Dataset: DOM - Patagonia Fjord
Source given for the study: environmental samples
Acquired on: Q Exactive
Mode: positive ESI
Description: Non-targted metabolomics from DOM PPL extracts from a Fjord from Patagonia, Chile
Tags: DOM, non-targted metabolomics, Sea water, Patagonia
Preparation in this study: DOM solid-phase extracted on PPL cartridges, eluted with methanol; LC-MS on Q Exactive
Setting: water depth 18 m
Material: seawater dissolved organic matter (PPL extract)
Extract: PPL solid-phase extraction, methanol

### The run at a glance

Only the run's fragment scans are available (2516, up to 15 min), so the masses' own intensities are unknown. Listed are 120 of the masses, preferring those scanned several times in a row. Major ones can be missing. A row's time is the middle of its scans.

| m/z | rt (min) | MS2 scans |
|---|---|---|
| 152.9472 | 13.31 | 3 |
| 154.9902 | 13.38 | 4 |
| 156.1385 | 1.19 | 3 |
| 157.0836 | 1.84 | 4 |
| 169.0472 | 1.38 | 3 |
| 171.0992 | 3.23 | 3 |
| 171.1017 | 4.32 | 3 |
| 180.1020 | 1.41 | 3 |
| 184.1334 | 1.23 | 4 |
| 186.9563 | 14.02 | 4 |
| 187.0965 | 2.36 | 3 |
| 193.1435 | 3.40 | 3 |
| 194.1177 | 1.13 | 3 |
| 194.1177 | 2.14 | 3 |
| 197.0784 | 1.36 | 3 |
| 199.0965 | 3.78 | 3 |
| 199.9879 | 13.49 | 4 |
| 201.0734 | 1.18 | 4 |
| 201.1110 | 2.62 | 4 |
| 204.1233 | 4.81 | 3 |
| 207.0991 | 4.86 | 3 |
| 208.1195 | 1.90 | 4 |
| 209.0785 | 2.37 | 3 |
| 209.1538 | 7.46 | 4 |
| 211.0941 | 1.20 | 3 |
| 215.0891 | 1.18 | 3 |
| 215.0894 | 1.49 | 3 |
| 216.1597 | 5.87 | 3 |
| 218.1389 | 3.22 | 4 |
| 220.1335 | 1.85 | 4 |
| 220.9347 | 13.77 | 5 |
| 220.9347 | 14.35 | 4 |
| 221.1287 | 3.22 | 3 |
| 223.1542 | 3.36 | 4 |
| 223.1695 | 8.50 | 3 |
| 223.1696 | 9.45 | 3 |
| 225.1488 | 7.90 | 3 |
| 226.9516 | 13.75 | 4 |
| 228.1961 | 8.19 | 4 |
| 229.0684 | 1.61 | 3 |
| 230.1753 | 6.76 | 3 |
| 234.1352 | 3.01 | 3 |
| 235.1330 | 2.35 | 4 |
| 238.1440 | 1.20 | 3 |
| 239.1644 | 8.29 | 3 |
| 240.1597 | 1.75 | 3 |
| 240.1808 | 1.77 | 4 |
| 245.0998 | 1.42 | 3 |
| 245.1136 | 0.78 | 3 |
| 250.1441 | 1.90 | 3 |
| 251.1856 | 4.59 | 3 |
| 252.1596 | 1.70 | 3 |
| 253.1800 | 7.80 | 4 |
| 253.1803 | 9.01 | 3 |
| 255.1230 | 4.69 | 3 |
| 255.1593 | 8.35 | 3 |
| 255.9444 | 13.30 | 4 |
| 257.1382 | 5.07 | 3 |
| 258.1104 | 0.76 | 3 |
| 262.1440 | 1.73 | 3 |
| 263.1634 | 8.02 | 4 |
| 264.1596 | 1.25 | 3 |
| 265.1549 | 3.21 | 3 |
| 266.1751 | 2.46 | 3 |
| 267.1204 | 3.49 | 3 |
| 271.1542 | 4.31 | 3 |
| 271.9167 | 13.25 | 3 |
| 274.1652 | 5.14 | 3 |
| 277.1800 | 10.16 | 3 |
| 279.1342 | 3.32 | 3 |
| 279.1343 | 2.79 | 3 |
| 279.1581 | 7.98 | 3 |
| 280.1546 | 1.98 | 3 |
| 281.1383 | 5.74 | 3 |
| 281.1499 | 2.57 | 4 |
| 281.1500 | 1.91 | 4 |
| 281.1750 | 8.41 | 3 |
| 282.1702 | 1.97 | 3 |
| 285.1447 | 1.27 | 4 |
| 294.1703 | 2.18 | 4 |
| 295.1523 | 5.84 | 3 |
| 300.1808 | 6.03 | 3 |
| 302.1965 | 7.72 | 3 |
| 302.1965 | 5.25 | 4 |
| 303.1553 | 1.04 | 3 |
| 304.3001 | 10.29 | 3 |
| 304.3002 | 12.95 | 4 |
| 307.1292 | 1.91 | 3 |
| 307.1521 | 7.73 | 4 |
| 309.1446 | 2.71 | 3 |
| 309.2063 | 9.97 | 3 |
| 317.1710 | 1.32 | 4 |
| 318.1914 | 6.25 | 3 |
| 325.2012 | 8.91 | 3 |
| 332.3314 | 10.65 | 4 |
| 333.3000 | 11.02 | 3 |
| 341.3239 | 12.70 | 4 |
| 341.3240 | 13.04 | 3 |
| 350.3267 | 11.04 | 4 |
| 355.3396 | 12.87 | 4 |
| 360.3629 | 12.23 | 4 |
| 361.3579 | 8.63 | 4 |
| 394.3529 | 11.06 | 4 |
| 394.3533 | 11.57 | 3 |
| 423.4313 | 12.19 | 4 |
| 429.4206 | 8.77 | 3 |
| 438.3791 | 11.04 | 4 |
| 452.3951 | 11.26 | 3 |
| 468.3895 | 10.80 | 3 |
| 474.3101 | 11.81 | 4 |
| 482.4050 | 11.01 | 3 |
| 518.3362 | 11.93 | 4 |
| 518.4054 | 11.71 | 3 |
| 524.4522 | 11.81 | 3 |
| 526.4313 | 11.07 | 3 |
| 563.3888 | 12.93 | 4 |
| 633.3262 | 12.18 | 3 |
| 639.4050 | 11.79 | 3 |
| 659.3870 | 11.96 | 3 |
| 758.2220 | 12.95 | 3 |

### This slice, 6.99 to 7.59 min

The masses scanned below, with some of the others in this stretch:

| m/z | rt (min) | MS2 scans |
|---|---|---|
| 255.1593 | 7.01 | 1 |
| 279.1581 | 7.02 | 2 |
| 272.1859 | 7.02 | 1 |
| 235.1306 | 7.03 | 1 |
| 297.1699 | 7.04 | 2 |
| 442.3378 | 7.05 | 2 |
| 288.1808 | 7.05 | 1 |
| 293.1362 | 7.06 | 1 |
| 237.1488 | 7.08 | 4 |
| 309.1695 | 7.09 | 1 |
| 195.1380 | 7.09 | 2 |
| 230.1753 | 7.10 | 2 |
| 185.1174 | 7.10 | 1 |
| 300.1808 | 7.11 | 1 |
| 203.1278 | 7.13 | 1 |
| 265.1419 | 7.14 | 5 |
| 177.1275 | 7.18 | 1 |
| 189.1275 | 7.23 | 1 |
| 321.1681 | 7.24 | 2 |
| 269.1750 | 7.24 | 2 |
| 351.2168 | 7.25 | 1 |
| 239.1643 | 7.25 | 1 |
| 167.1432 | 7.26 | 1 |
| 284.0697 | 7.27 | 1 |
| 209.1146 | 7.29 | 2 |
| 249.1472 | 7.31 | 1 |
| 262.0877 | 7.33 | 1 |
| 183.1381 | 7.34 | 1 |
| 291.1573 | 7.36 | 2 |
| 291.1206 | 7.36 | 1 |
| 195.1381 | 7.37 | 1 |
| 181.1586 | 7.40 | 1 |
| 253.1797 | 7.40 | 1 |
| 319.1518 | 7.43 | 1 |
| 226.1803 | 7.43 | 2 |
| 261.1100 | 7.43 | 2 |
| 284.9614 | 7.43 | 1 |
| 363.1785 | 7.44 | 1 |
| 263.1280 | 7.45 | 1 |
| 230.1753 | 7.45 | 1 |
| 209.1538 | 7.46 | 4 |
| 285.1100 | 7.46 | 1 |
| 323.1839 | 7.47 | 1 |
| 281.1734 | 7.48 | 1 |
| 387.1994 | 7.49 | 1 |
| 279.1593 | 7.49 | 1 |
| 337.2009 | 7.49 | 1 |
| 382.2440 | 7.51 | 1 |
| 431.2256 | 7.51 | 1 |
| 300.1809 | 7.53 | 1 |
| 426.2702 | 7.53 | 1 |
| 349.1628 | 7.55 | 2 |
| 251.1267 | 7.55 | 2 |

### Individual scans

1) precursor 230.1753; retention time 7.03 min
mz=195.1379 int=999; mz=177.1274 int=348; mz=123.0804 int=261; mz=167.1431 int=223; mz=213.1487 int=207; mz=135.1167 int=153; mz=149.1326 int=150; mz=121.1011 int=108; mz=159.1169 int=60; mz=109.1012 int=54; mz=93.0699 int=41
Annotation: Level 3: related to the [M+NH4]+ ion of 2-((1S)-1-Hydroxypentyl)-4-methoxy-2,3-dihydropyran-6-one, CCCCC(O)C1CC(OC)=CC(=O)O1, with +CH2 -O (-1.9793 Da). So [M+NH4]+ of C12H20O3. The scaffold is a hypothesis.
Annotated peaks:
- 93.0699 C7H9+
- 109.1012 C8H13+ loss of C4H11NO3
- 135.1167 C10H15+
- 149.1326 C11H17+
- 167.1431 C11H19O+ loss of CH5NO2
- 177.1274 C12H17O+ loss of 2 H2O + NH3
- 195.1379 C12H19O2+ loss of H2O + NH3
- 213.1487 C12H21O3+ loss of NH3

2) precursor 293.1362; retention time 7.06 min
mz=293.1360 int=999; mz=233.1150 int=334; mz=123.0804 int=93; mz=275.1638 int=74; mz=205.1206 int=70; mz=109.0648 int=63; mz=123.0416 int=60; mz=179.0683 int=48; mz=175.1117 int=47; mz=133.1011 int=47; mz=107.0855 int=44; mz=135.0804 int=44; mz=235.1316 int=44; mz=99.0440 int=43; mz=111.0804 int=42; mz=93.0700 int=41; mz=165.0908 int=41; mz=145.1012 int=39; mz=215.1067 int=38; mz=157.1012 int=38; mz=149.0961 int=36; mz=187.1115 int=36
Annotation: Tentative composition C14H22NaO5+. (p = 0.79).
Annotated peaks:
- 93.0700 C7H9+
- 99.0440 C5H7O2+ loss of C9H15NaO3
- 107.0855 C8H11+ loss of C6H11NaO5
- 109.0648 C7H9O+ loss of C7H13NaO4
- 111.0804 C7H11O+ loss of C7H11NaO4
- 123.0416 C5H8NaO2+ loss of C9H14O3
- 135.0804 C9H11O+ loss of C5H11NaO4
- 145.1012 C11H13+
- 149.0961 C10H13O+ loss of C4H9NaO4
- 157.1012 C12H13+
- 165.0908 C10H13O2+ loss of C4H9NaO3
- 175.1117 C12H15O+
- 179.0683 C8H12NaO3+ loss of C6H10O2
- 187.1115 C13H15O+
- 205.1206 C11H18NaO2+ loss of C3H4O3
- 215.1067 C14H15O2+
- 233.1150 C12H18NaO3+ loss of C2H4O2
- 293.1360 precursor

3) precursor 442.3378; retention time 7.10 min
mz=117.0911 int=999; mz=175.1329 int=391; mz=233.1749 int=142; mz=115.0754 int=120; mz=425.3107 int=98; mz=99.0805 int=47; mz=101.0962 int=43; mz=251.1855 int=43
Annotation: [M+NH4]+ of C21H44O8; probably PPG (7), CC(O)COC(C)COC(C)COC(C)COC(C)COC(C)COC(C)CO or a near isomer. (p = 0.79). Class: Organooxygen compounds.
Ranked candidates for C21H44O8 [M+NH4]+:
- PPG (7), CC(O)COC(C)COC(C)COC(C)COC(C)COC(C)COC(C)CO, p=0.43
- OCCCOCCCOCCCOCCCOCCCOCCCOCCCO, p=0.10
- CC(O)COCC(C)OCC(C)OCC(C)OCC(C)OCC(C)OCC(C)O, p=0.07
- none of these, p=0.40
Annotated peaks:
- 99.0805 C6H11O+
- 101.0962 C6H13O+
- 115.0754 C6H11O2+
- 117.0911 C6H13O2+
- 175.1329 C9H19O3+
- 233.1749 C12H25O4+
- 251.1855 C12H27O5+ loss of C9H21NO3
- 425.3107 C21H45O8+ loss of NH3

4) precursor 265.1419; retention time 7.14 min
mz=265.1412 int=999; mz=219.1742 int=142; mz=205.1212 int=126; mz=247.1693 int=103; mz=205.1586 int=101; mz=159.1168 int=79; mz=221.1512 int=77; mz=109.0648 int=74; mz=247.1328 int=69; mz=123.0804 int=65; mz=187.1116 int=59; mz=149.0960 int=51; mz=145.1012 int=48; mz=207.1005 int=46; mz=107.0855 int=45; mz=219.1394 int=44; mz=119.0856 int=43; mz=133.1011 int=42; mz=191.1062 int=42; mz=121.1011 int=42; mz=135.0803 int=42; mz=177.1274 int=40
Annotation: Losses from the precursor: CO2 to 221.1512, C2H4O2 to 205.1212. Fragments with one fitting formula: 159.1168 C12H15+, 149.0960 C10H13O+, 145.1012 C11H13+, 135.0803 C9H11O+, 119.0856 C9H11+, 109.0648 C7H9O+, 107.0855 C8H11+.

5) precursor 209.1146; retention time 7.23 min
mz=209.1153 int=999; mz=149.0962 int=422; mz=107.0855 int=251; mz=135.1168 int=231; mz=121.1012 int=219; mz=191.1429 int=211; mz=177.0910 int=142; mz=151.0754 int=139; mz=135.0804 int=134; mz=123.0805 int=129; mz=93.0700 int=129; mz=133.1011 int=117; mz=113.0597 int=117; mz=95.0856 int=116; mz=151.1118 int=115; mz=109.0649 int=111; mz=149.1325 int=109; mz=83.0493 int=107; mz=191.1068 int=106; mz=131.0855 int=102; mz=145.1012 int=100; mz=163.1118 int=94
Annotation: Ion C10H18NaO3+, likely [M+Na]+ of C10H18O3; structure open. (p = 0.74).
Annotated peaks:
- 83.0493 C5H7O+ loss of C5H11NaO2
- 93.0700 C7H9+
- 95.0856 C7H11+ loss of C3H7NaO3
- 107.0855 C8H11+
- 109.0649 C7H9O+
- 113.0597 C6H9O2+ loss of C4H9NaO
- 131.0855 C10H11+
- 135.0804 C9H11O+
- 135.1168 C10H15+
- 149.0962 C10H13O+
- 151.1118 C10H15O+
- 209.1153 precursor

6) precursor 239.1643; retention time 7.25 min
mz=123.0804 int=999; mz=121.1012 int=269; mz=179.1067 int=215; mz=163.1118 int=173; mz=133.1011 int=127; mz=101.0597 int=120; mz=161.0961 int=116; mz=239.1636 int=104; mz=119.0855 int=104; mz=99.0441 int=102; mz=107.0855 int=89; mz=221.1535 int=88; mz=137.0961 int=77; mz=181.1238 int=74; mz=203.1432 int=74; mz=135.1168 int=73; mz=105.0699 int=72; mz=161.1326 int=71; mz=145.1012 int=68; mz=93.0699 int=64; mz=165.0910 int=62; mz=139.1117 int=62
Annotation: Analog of 7-methylidene-10-oxo-4-propan-2-ylundec-5-enoic acid (C=C(C=CC(CCC(=O)O)C(C)C)CCC(C)=O); mass difference -14.0157, -CH2. So [M+H]+ of C14H22O3. The formula is firmer than the structure.
Annotated peaks:
- 93.0699 C7H9+ loss of C7H14O3
- 99.0441 C5H7O2+ loss of C9H16O
- 101.0597 C5H9O2+ loss of C9H14O
- 105.0699 C8H9+ loss of C6H14O3
- 107.0855 C8H11+ loss of C6H12O3
- 119.0855 C9H11+ loss of C5H12O3
- 135.1168 C10H15+ loss of C4H8O3
- 137.0961 C9H13O+ loss of C5H10O2
- 139.1117 C9H15O+ loss of C5H8O2
- 145.1012 C11H13+
- 161.0961 C11H13O+
- 161.1326 C12H17+ loss of C2H6O3
- 163.1118 C11H15O+ loss of C3H8O2
- 165.0910 C10H13O2+ loss of C4H10O
- 179.1067 C11H15O2+ loss of C3H8O
- 203.1432 C14H19O+ loss of 2 H2O
- 221.1535 C14H21O2+ loss of H2O
- 239.1636 precursor

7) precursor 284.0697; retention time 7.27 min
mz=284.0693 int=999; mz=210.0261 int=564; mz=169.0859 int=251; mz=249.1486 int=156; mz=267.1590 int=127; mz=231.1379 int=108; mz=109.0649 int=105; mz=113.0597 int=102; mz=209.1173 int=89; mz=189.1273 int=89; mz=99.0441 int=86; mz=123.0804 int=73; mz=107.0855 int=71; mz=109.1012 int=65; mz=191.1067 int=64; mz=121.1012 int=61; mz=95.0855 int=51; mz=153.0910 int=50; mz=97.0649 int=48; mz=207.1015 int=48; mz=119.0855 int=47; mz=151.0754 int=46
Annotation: Fragments with one fitting formula: 169.0859 C9H13O3+, 153.0910 C9H13O2+, 151.0754 C9H11O2+, 119.0855 C9H11+, 113.0597 C6H9O2+, 109.1012 C8H13+, 109.0649 C7H9O+, 107.0855 C8H11+, 99.0441 C5H7O2+, 97.0649 C6H9O+, 95.0855 C7H11+.

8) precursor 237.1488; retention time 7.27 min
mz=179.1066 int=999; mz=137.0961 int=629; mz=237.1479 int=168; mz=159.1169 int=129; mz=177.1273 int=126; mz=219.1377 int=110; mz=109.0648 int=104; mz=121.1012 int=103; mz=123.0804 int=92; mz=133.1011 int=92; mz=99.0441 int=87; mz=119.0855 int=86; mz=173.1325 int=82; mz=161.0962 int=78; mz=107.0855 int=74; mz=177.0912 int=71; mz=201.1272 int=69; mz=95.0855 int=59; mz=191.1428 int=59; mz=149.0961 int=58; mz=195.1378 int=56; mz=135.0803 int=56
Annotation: Level 3: related to the [M+H-2H2O]+ ion of Dihydroartemisinin, CC1CCC2C(C)C(O)OC3OC4(C)CCC1C32OO4, with -C (-12.0000 Da). That gives C14H21O3+. The link is tentative.
Annotated peaks:
- 95.0855 C7H11+ loss of C7H10O3
- 107.0855 C8H11+ loss of C6H10O3
- 109.0648 C7H9O+ loss of C7H12O2
- 119.0855 C9H11+ loss of C5H10O3
- 135.0803 C9H11O+ loss of C5H10O2
- 137.0961 C9H13O+ loss of C5H8O2
- 149.0961 C10H13O+ loss of C4H8O2
- 159.1169 C12H15+ loss of C2H6O3
- 161.0962 C11H13O+ loss of C3H8O2
- 173.1325 C13H17+ loss of CH2O2 + H2O
- 177.1273 C12H17O+ loss of C2H4O2
- 179.1066 C11H15O2+ loss of C3H6O
- 191.1428 C13H19O+ loss of CH2O2
- 201.1272 C14H17O+ loss of 2 H2O
- 219.1377 C14H19O2+ loss of H2O
- 237.1479 precursor

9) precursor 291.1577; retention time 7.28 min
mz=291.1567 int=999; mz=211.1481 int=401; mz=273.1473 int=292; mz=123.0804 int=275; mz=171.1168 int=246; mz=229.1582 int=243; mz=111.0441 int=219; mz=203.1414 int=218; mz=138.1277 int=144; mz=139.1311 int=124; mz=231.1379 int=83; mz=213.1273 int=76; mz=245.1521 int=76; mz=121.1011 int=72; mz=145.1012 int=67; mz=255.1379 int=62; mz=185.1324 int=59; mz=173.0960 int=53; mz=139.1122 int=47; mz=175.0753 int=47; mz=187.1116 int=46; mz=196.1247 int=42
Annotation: Tentative composition C15H24NaO4+. (p = 0.74).
Annotated peaks:
- 111.0441 C6H7O2+ loss of C9H17NaO2
- 139.1122 C9H15O+ loss of C6H9NaO3
- 145.1012 C11H13+
- 171.1168 C13H15+
- 173.0960 C12H13O+
- 185.1324 C14H17+
- 187.1116 C13H15O+
- 196.1247 C15H16+•
- 203.1414 C12H20NaO+ loss of C3H4O3
- 213.1273 C15H17O+
- 231.1379 C15H19O2+
- 245.1521 C14H22NaO2+ loss of CH2O2
- 291.1567 precursor

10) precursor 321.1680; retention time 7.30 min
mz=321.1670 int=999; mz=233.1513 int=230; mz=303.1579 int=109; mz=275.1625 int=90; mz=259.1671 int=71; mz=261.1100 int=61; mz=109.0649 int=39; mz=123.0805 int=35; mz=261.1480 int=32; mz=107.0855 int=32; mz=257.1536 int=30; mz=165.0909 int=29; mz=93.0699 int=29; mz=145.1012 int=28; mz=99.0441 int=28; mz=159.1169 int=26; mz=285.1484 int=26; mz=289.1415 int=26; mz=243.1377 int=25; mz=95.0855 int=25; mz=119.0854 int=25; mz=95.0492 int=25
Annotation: Ion C16H26NaO5+, likely [M+Na]+ of C16H26O5; structure open. (p = 0.93).
Ranked candidates for C16H26O5 [M+Na]+:
- CC1CCC2(C)C(C)C(O)OC3OC4(C)CCC1C32OO4, p=0.13
- CC1CCC2C(C)C(O)OC3OC4(C)CCC1C32COO4, p=0.07
- CC1CCC2C(C)C(O)OC3OC4(C)CCCC1C32OO4, p=0.03
- none of these, p=0.77
Annotated peaks:
- 93.0699 C7H9+
- 95.0492 C6H7O+
- 95.0855 C7H11+
- 99.0441 C5H7O2+
- 107.0855 C8H11+
- 109.0649 C7H9O+
- 119.0854 C9H11+
- 145.1012 C11H13+
- 159.1169 C12H15+
- 165.0909 C10H13O2+ loss of C6H13NaO3
- 233.1513 C13H22NaO2+ loss of C3H4O3
- 243.1377 C16H19O2+
- 259.1671 C15H24NaO2+ loss of CH2O3
- 261.1100 C13H18NaO4+ loss of C3H8O
- 261.1480 C16H21O3+
- 275.1625 C15H24NaO3+ loss of CH2O2
- 289.1415 C15H22NaO4+ loss of CH4O
- 321.1670 precursor

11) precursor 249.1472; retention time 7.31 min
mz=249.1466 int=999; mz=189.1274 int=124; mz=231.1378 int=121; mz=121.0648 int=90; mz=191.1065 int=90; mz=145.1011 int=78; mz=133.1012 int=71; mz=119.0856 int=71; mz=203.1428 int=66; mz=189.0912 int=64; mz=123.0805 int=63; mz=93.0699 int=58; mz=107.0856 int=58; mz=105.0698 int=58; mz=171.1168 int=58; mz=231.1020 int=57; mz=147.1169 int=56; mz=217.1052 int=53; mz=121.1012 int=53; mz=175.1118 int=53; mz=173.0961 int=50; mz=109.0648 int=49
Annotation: Fragments with one fitting formula: 171.1168 C13H15+, 147.1169 C11H15+, 145.1011 C11H13+, 121.0648 C8H9O+, 119.0856 C9H11+, 109.0648 C7H9O+, 107.0856 C8H11+, 105.0698 C8H9+, 93.0699 C7H9+.

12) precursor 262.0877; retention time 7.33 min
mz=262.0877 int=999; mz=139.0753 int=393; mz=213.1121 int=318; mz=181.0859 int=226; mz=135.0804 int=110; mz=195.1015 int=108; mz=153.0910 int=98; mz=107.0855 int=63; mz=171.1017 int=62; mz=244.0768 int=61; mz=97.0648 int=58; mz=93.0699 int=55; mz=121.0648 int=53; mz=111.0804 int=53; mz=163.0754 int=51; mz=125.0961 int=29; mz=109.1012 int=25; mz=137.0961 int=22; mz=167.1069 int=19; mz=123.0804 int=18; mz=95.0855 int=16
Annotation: Tentative composition C14H13FNO3+. Another ion of the same compound would help confirm this.

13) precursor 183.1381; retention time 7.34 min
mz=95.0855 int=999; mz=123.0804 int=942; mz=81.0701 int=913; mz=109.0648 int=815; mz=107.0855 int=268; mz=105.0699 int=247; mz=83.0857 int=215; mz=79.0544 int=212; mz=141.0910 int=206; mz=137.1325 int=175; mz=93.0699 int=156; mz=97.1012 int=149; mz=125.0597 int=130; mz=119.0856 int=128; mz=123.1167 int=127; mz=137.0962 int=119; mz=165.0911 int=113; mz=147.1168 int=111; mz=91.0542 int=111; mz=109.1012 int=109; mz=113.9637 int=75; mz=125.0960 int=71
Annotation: Composition C11H19O2+; not identified further. (p = 1.00).
Annotated peaks:
- 79.0544 C6H7+ loss of C5H12O2
- 81.0701 C6H9+ loss of C5H10O2
- 83.0857 C6H11+ loss of C5H8O2
- 91.0542 C7H7+
- 93.0699 C7H9+ loss of C4H10O2
- 95.0855 C7H11+ loss of C4H8O2
- 97.1012 C7H13+ loss of C4H6O2
- 105.0699 C8H9+
- 107.0855 C8H11+ loss of C3H8O2
- 109.0648 C7H9O+ loss of C4H10O
- 109.1012 C8H13+ loss of C3H6O2
- 119.0856 C9H11+
- 123.1167 C9H15+ loss of C2H4O2
- 125.0597 C7H9O2+ loss of C4H10
- 125.0960 C8H13O+ loss of C3H6O
- 137.0962 C9H13O+ loss of C2H6O
- 137.1325 C10H17+ loss of CH2O2
- 141.0910 C8H13O2+ loss of C3H6
- 147.1168 C11H15+ loss of 2 H2O

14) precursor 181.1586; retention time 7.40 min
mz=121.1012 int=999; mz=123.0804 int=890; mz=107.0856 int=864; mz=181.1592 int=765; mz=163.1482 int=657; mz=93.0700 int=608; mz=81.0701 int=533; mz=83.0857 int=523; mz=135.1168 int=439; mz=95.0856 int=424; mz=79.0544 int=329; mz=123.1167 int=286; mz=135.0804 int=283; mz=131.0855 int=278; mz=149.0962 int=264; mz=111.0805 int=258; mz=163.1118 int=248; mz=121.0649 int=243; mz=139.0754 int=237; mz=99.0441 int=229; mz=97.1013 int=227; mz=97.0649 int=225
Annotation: Composition C12H21O+; not identified further. (p = 1.00).
Annotated peaks:
- 79.0544 C6H7+ loss of C6H14O
- 81.0701 C6H9+ loss of C6H12O
- 83.0857 C6H11+ loss of C6H10O
- 93.0700 C7H9+ loss of C5H12O
- 95.0856 C7H11+ loss of C5H10O
- 97.0649 C6H9O+ loss of C6H12
- 97.1013 C7H13+ loss of C5H8O
- 107.0856 C8H11+ loss of C4H10O
- 111.0805 C7H11O+ loss of C5H10
- 123.1167 C9H15+ loss of C3H6O
- 135.1168 C10H15+ loss of C2H6O
- 163.1482 C12H19+ loss of H2O
- 181.1592 precursor

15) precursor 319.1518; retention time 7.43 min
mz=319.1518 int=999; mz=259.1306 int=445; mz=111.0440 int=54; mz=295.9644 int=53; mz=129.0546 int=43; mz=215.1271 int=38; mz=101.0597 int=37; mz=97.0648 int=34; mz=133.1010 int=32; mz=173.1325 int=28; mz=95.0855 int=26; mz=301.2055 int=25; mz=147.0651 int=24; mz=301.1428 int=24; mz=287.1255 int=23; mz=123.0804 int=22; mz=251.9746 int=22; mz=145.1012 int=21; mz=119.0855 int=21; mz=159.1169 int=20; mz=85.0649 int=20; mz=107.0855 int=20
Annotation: Ion C16H24NaO5+, likely [M+Na]+ of C16H24O5; structure open. (p = 0.96).
Annotated peaks:
- 85.0649 C5H9O+
- 95.0855 C7H11+
- 97.0648 C6H9O+
- 101.0597 C5H9O2+
- 107.0855 C8H11+
- 111.0440 C6H7O2+
- 119.0855 C9H11+
- 129.0546 C6H9O3+ loss of C10H15NaO2
- 145.1012 C11H13+ loss of C5H11NaO5
- 147.0651 C6H11O4+ loss of C10H13NaO
- 159.1169 C12H15+ loss of C4H9NaO5
- 173.1325 C13H17+ loss of C3H7NaO5
- 215.1271 C11H19O4+ loss of C5H5NaO
- 259.1306 C14H20NaO3+ loss of C2H4O2
- 287.1255 C15H20NaO4+ loss of CH4O
- 319.1518 precursor

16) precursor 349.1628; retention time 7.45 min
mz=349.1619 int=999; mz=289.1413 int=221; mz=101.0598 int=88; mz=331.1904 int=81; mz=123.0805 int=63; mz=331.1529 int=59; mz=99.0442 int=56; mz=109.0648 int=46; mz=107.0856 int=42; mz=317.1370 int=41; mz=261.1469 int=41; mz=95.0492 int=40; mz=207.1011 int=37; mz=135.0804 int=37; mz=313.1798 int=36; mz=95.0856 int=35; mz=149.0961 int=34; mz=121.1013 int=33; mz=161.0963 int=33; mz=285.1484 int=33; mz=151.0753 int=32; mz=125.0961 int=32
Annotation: Tentative composition C17H26NaO6+. (p = 0.82).
Annotated peaks:
- 95.0492 C6H7O+
- 95.0856 C7H11+
- 99.0442 C5H7O2+
- 101.0598 C5H9O2+
- 107.0856 C8H11+
- 109.0648 C7H9O+
- 125.0961 C8H13O+
- 135.0804 C9H11O+
- 149.0961 C10H13O+
- 151.0753 C9H11O2+ loss of C8H15NaO4
- 161.0963 C11H13O+ loss of C6H13NaO5
- 207.1011 C12H15O3+ loss of C5H11NaO3
- 261.1469 C14H22NaO3+ loss of C3H4O3
- 289.1413 C15H22NaO4+ loss of C2H4O2
- 349.1619 precursor

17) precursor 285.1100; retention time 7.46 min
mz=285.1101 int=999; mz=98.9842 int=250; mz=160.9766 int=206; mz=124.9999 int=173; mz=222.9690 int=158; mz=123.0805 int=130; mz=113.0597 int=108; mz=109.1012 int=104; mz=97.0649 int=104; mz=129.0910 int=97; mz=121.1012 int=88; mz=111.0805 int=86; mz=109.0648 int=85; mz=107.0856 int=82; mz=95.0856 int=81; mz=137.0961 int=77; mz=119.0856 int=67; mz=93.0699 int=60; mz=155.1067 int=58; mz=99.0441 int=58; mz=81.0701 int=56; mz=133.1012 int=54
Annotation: Composition C15H18NaO4+; not identified further. Another ion of the same compound would help confirm this. (p = 0.98).
Annotated peaks:
- 81.0701 C6H9+
- 93.0699 C7H9+ loss of C8H9NaO4
- 95.0856 C7H11+ loss of C8H7NaO4
- 97.0649 C6H9O+ loss of C9H9NaO3
- 99.0441 C5H7O2+ loss of C10H11NaO2
- 107.0856 C8H11+ loss of C7H7NaO4
- 109.0648 C7H9O+ loss of C8H9NaO3
- 109.1012 C8H13+ loss of C7H5NaO4
- 111.0805 C7H11O+ loss of C8H7NaO3
- 113.0597 C6H9O2+ loss of C9H9NaO2
- 119.0856 C9H11+ loss of C6H7NaO4
- 129.0910 C7H13O2+ loss of C8H5NaO2
- 137.0961 C9H13O+ loss of C6H5NaO3
- 155.1067 C9H15O2+ loss of C6H3NaO2
- 285.1101 precursor

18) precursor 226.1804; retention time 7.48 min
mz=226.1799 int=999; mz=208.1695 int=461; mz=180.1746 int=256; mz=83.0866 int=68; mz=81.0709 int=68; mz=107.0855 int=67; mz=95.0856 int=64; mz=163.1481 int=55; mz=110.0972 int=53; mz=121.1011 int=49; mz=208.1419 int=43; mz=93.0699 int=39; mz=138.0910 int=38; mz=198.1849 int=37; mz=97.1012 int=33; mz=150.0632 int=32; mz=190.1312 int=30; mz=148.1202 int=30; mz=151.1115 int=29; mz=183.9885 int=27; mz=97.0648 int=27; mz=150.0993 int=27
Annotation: Composition C13H24NO2+; not identified further. (p = 0.99).
Annotated peaks:
- 93.0699 C7H9+ loss of C6H15NO2
- 95.0856 C7H11+ loss of C6H13NO2
- 97.0648 C6H9O+ loss of C7H15NO
- 97.1012 C7H13+ loss of C6H11NO2
- 107.0855 C8H11+ loss of C5H13NO2
- 110.0972 C7H12N+ loss of C6H12O2
- 138.0910 C8H12NO+ loss of C5H12O
- 151.1115 C10H15O+ loss of C3H9NO
- 163.1481 C12H19+ loss of CH5NO2
- 180.1746 C12H22N+ loss of CH2O2
- 198.1849 C12H24NO+ loss of CO
- 208.1695 C13H22NO+ loss of H2O
- 226.1799 precursor

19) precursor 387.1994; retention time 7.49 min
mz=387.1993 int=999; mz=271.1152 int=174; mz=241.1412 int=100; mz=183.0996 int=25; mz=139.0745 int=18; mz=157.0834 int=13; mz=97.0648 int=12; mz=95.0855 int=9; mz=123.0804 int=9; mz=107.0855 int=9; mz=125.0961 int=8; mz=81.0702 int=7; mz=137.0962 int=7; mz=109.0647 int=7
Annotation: Ion C17H32NaO8+, likely [M+Na]+ of C17H32O8; structure open. Another ion of the same compound would help confirm this. (p = 0.87).
Annotated peaks:
- 81.0702 C6H9+
- 95.0855 C7H11+
- 97.0648 C6H9O+
- 107.0855 C8H11+
- 109.0647 C7H9O+
- 125.0961 C8H13O+
- 137.0962 C9H13O+
- 139.0745 C8H11O2+
- 157.0834 C6H14NaO3+
- 183.0996 C8H16NaO3+
- 241.1412 C11H22NaO4+ loss of C6H10O4
- 271.1152 C11H20NaO6+ loss of C6H12O2
- 387.1993 precursor

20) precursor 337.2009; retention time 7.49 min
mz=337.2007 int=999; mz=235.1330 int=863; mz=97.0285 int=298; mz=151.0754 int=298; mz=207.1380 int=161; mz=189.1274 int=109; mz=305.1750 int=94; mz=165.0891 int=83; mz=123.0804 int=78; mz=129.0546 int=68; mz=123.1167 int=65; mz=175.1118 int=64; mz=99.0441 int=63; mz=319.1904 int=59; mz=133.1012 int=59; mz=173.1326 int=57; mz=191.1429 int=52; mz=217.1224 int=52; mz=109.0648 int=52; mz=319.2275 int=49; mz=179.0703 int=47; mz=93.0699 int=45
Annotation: Composition C19H29O5+; not identified further. (p = 1.00).
Annotated peaks:
- 93.0699 C7H9+
- 97.0285 C5H5O2+
- 99.0441 C5H7O2+
- 109.0648 C7H9O+
- 123.1167 C9H15+
- 129.0546 C6H9O3+
- 151.0754 C9H11O2+ loss of C10H18O3
- 173.1326 C13H17+ loss of C6H12O5
- 175.1118 C12H15O+ loss of C7H14O4
- 179.0703 C10H11O3+ loss of C9H18O2
- 189.1274 C13H17O+ loss of C6H12O4
- 191.1429 C13H19O+ loss of C6H10O4
- 207.1380 C13H19O2+ loss of C6H10O3
- 217.1224 C14H17O2+ loss of C5H12O3
- 235.1330 C14H19O3+ loss of C5H10O2
- 305.1750 C18H25O4+ loss of CH4O
- 319.1904 C19H27O4+ loss of H2O
- 337.2007 precursor

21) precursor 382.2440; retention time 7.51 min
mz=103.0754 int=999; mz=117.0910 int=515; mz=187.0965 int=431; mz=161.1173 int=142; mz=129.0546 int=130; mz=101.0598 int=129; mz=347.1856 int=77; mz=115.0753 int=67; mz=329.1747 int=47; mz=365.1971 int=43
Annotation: Elutes with scan 19, and the two masses fit one molecule, C17H32O8, as [M+Na]+ there and [M+NH4]+ here. The ion is then C17H36NO8+.
Annotated peaks:
- 101.0598 C5H9O2+
- 103.0754 C5H11O2+
- 115.0753 C6H11O2+
- 117.0910 C6H13O2+
- 129.0546 C6H9O3+
- 161.1173 C8H17O3+
- 187.0965 C9H15O4+

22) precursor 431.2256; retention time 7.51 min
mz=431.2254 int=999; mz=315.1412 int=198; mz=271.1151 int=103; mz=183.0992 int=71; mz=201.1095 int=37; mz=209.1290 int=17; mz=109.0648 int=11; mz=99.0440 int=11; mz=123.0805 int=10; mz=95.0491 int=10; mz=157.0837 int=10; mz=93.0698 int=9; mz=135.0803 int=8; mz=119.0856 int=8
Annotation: Ion C19H36NaO9+, likely [M+Na]+ of C19H36O9; structure open. (p = 0.81).
Annotated peaks:
- 93.0698 C7H9+
- 95.0491 C6H7O+
- 99.0440 C5H7O2+
- 109.0648 C7H9O+
- 119.0856 C9H11+
- 135.0803 C9H11O+
- 157.0837 C6H14NaO3+
- 183.0992 C8H16NaO3+
- 201.1095 C8H18NaO4+
- 271.1151 C11H20NaO6+ loss of C8H16O3
- 315.1412 C13H24NaO7+ loss of C6H12O2
- 431.2254 precursor

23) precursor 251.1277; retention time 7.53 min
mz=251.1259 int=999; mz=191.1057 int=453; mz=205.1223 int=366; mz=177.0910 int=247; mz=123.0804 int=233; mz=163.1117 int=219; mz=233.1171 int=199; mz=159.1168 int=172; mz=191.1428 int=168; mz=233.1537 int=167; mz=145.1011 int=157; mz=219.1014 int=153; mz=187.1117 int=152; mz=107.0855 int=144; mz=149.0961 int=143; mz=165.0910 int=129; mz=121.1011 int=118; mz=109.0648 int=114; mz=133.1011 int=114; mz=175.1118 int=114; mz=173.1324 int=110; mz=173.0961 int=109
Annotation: Losses from the precursor: H2O to 233.1171, CH4O to 219.1014, CH2O2 to 205.1223, C2H4O2 to 191.1057. Fragments with one fitting formula: 173.1324 C13H17+, 165.0910 C10H13O2+, 163.1117 C11H15O+, 159.1168 C12H15+, 149.0961 C10H13O+, 145.1011 C11H13+, 109.0648 C7H9O+, 107.0855 C8H11+.

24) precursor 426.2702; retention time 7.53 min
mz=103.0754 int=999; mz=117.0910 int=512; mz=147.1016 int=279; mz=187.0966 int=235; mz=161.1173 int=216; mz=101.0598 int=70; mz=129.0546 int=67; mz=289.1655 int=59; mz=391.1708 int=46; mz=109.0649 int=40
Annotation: Elutes with scan 22, and together they fit one molecule, C19H36O9, as [M+Na]+ there and [M+NH4]+ here. The ion is then C19H40NO9+.
Annotated peaks:
- 101.0598 C5H9O2+
- 103.0754 C5H11O2+
- 109.0649 C7H9O+
- 117.0910 C6H13O2+
- 129.0546 C6H9O3+
- 147.1016 C7H15O3+
- 161.1173 C8H17O3+
- 187.0966 C9H15O4+

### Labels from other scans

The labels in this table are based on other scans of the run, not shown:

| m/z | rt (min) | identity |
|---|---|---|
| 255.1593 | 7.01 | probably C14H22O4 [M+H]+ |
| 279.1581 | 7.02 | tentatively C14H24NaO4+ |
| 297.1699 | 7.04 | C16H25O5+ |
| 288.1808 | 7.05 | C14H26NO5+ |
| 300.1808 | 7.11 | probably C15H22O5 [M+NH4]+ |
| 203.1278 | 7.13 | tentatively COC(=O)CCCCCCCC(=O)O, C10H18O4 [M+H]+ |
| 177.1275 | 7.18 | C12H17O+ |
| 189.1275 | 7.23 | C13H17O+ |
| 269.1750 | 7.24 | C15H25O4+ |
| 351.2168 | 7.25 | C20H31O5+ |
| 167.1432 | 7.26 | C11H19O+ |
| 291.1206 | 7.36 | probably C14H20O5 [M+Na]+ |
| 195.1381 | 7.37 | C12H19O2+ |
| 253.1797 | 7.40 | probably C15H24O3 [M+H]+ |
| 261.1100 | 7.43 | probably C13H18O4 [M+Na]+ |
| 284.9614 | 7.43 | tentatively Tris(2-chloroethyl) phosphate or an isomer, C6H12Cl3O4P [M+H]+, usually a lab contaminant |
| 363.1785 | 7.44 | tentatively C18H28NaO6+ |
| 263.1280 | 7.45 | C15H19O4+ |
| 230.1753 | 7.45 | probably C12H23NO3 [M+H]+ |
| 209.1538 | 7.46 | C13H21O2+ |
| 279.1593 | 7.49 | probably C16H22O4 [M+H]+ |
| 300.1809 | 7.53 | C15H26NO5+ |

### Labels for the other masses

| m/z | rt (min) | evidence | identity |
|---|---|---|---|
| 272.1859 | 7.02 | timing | probably [M+NH4]+ of the molecule that gives 255.1593 (C14H22O4) |
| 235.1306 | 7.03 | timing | probably [M+Na]+ of the molecule that gives 230.1753 (C12H20O3) |
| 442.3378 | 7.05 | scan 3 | likely PPG (7) or an isomer, C21H44O8 [M+NH4]+, usually a lab contaminant |
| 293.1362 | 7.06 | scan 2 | tentatively C14H22NaO5+ |
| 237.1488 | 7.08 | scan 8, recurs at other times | C14H21O3+ (perhaps background, or a peak's tail) |
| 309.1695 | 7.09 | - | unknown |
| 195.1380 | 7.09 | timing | probably [M+H-H2O]+ of the molecule that gives 230.1753 (C12H20O3) |
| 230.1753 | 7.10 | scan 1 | probably C12H20O3 [M+NH4]+ |
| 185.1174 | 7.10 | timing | probably [M+H-H2O]+ of the molecule that gives 203.1278 (tentatively COC(=O)CCCCCCCC(=O)O) |
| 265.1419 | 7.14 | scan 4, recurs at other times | unknown (perhaps background, or a peak's tail) |
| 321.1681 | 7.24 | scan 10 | probably C16H26O5 [M+Na]+ |
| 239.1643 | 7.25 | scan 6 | probably C14H22O3 [M+H]+ |
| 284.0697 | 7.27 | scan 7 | unknown |
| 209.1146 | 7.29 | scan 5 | probably C10H18O3 [M+Na]+ |
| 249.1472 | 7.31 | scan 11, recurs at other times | unknown (perhaps background, or a peak's tail) |
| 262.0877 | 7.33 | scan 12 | tentatively C14H13FNO3+ |
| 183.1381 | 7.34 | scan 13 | C11H19O2+ |
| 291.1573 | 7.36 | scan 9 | tentatively C15H24NaO4+ |
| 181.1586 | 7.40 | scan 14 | C12H21O+ |
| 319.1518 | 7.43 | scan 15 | probably C16H24O5 [M+Na]+ |
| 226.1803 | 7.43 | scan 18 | C13H24NO2+ |
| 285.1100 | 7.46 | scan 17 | probably C15H18NaO4+ |
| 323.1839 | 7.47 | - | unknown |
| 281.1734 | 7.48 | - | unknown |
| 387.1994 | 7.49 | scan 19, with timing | probably [M+Na]+ of the molecule that gives 382.2440 (C17H32O8) |
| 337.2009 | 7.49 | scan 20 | C19H29O5+ |
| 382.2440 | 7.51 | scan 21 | probably C17H32O8 [M+NH4]+ |
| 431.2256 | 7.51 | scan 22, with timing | probably [M+Na]+ of the molecule that gives 426.2702 (C19H36O9) |
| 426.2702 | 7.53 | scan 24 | probably C19H36O9 [M+NH4]+ |
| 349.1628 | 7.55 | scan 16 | tentatively C17H26NaO6+ |
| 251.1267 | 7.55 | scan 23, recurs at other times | unknown (perhaps background, or a peak's tail) |

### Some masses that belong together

- At 7.01 min, 2 masses probably come from one molecule, C14H22O4: 255.1593 [M+H]+ and 272.1859 [M+NH4]+.
- At 7.10 min, 3 masses probably come from one molecule, C12H20O3: 230.1753 [M+NH4]+, 235.1306 [M+Na]+ and 195.1380 [M+H-H2O]+.
- At 7.13 min, 2 masses probably come from one molecule, tentatively COC(=O)CCCCCCCC(=O)O (C10H18O4): 203.1278 [M+H]+ and 185.1174 [M+H-H2O]+.
- At 7.51 min, 2 masses probably come from one molecule, C17H32O8: 382.2440 [M+NH4]+ and 387.1994 [M+Na]+.
- At 7.53 min, 2 masses probably come from one molecule, C19H36O9: 426.2702 [M+NH4]+ and 431.2256 [M+Na]+.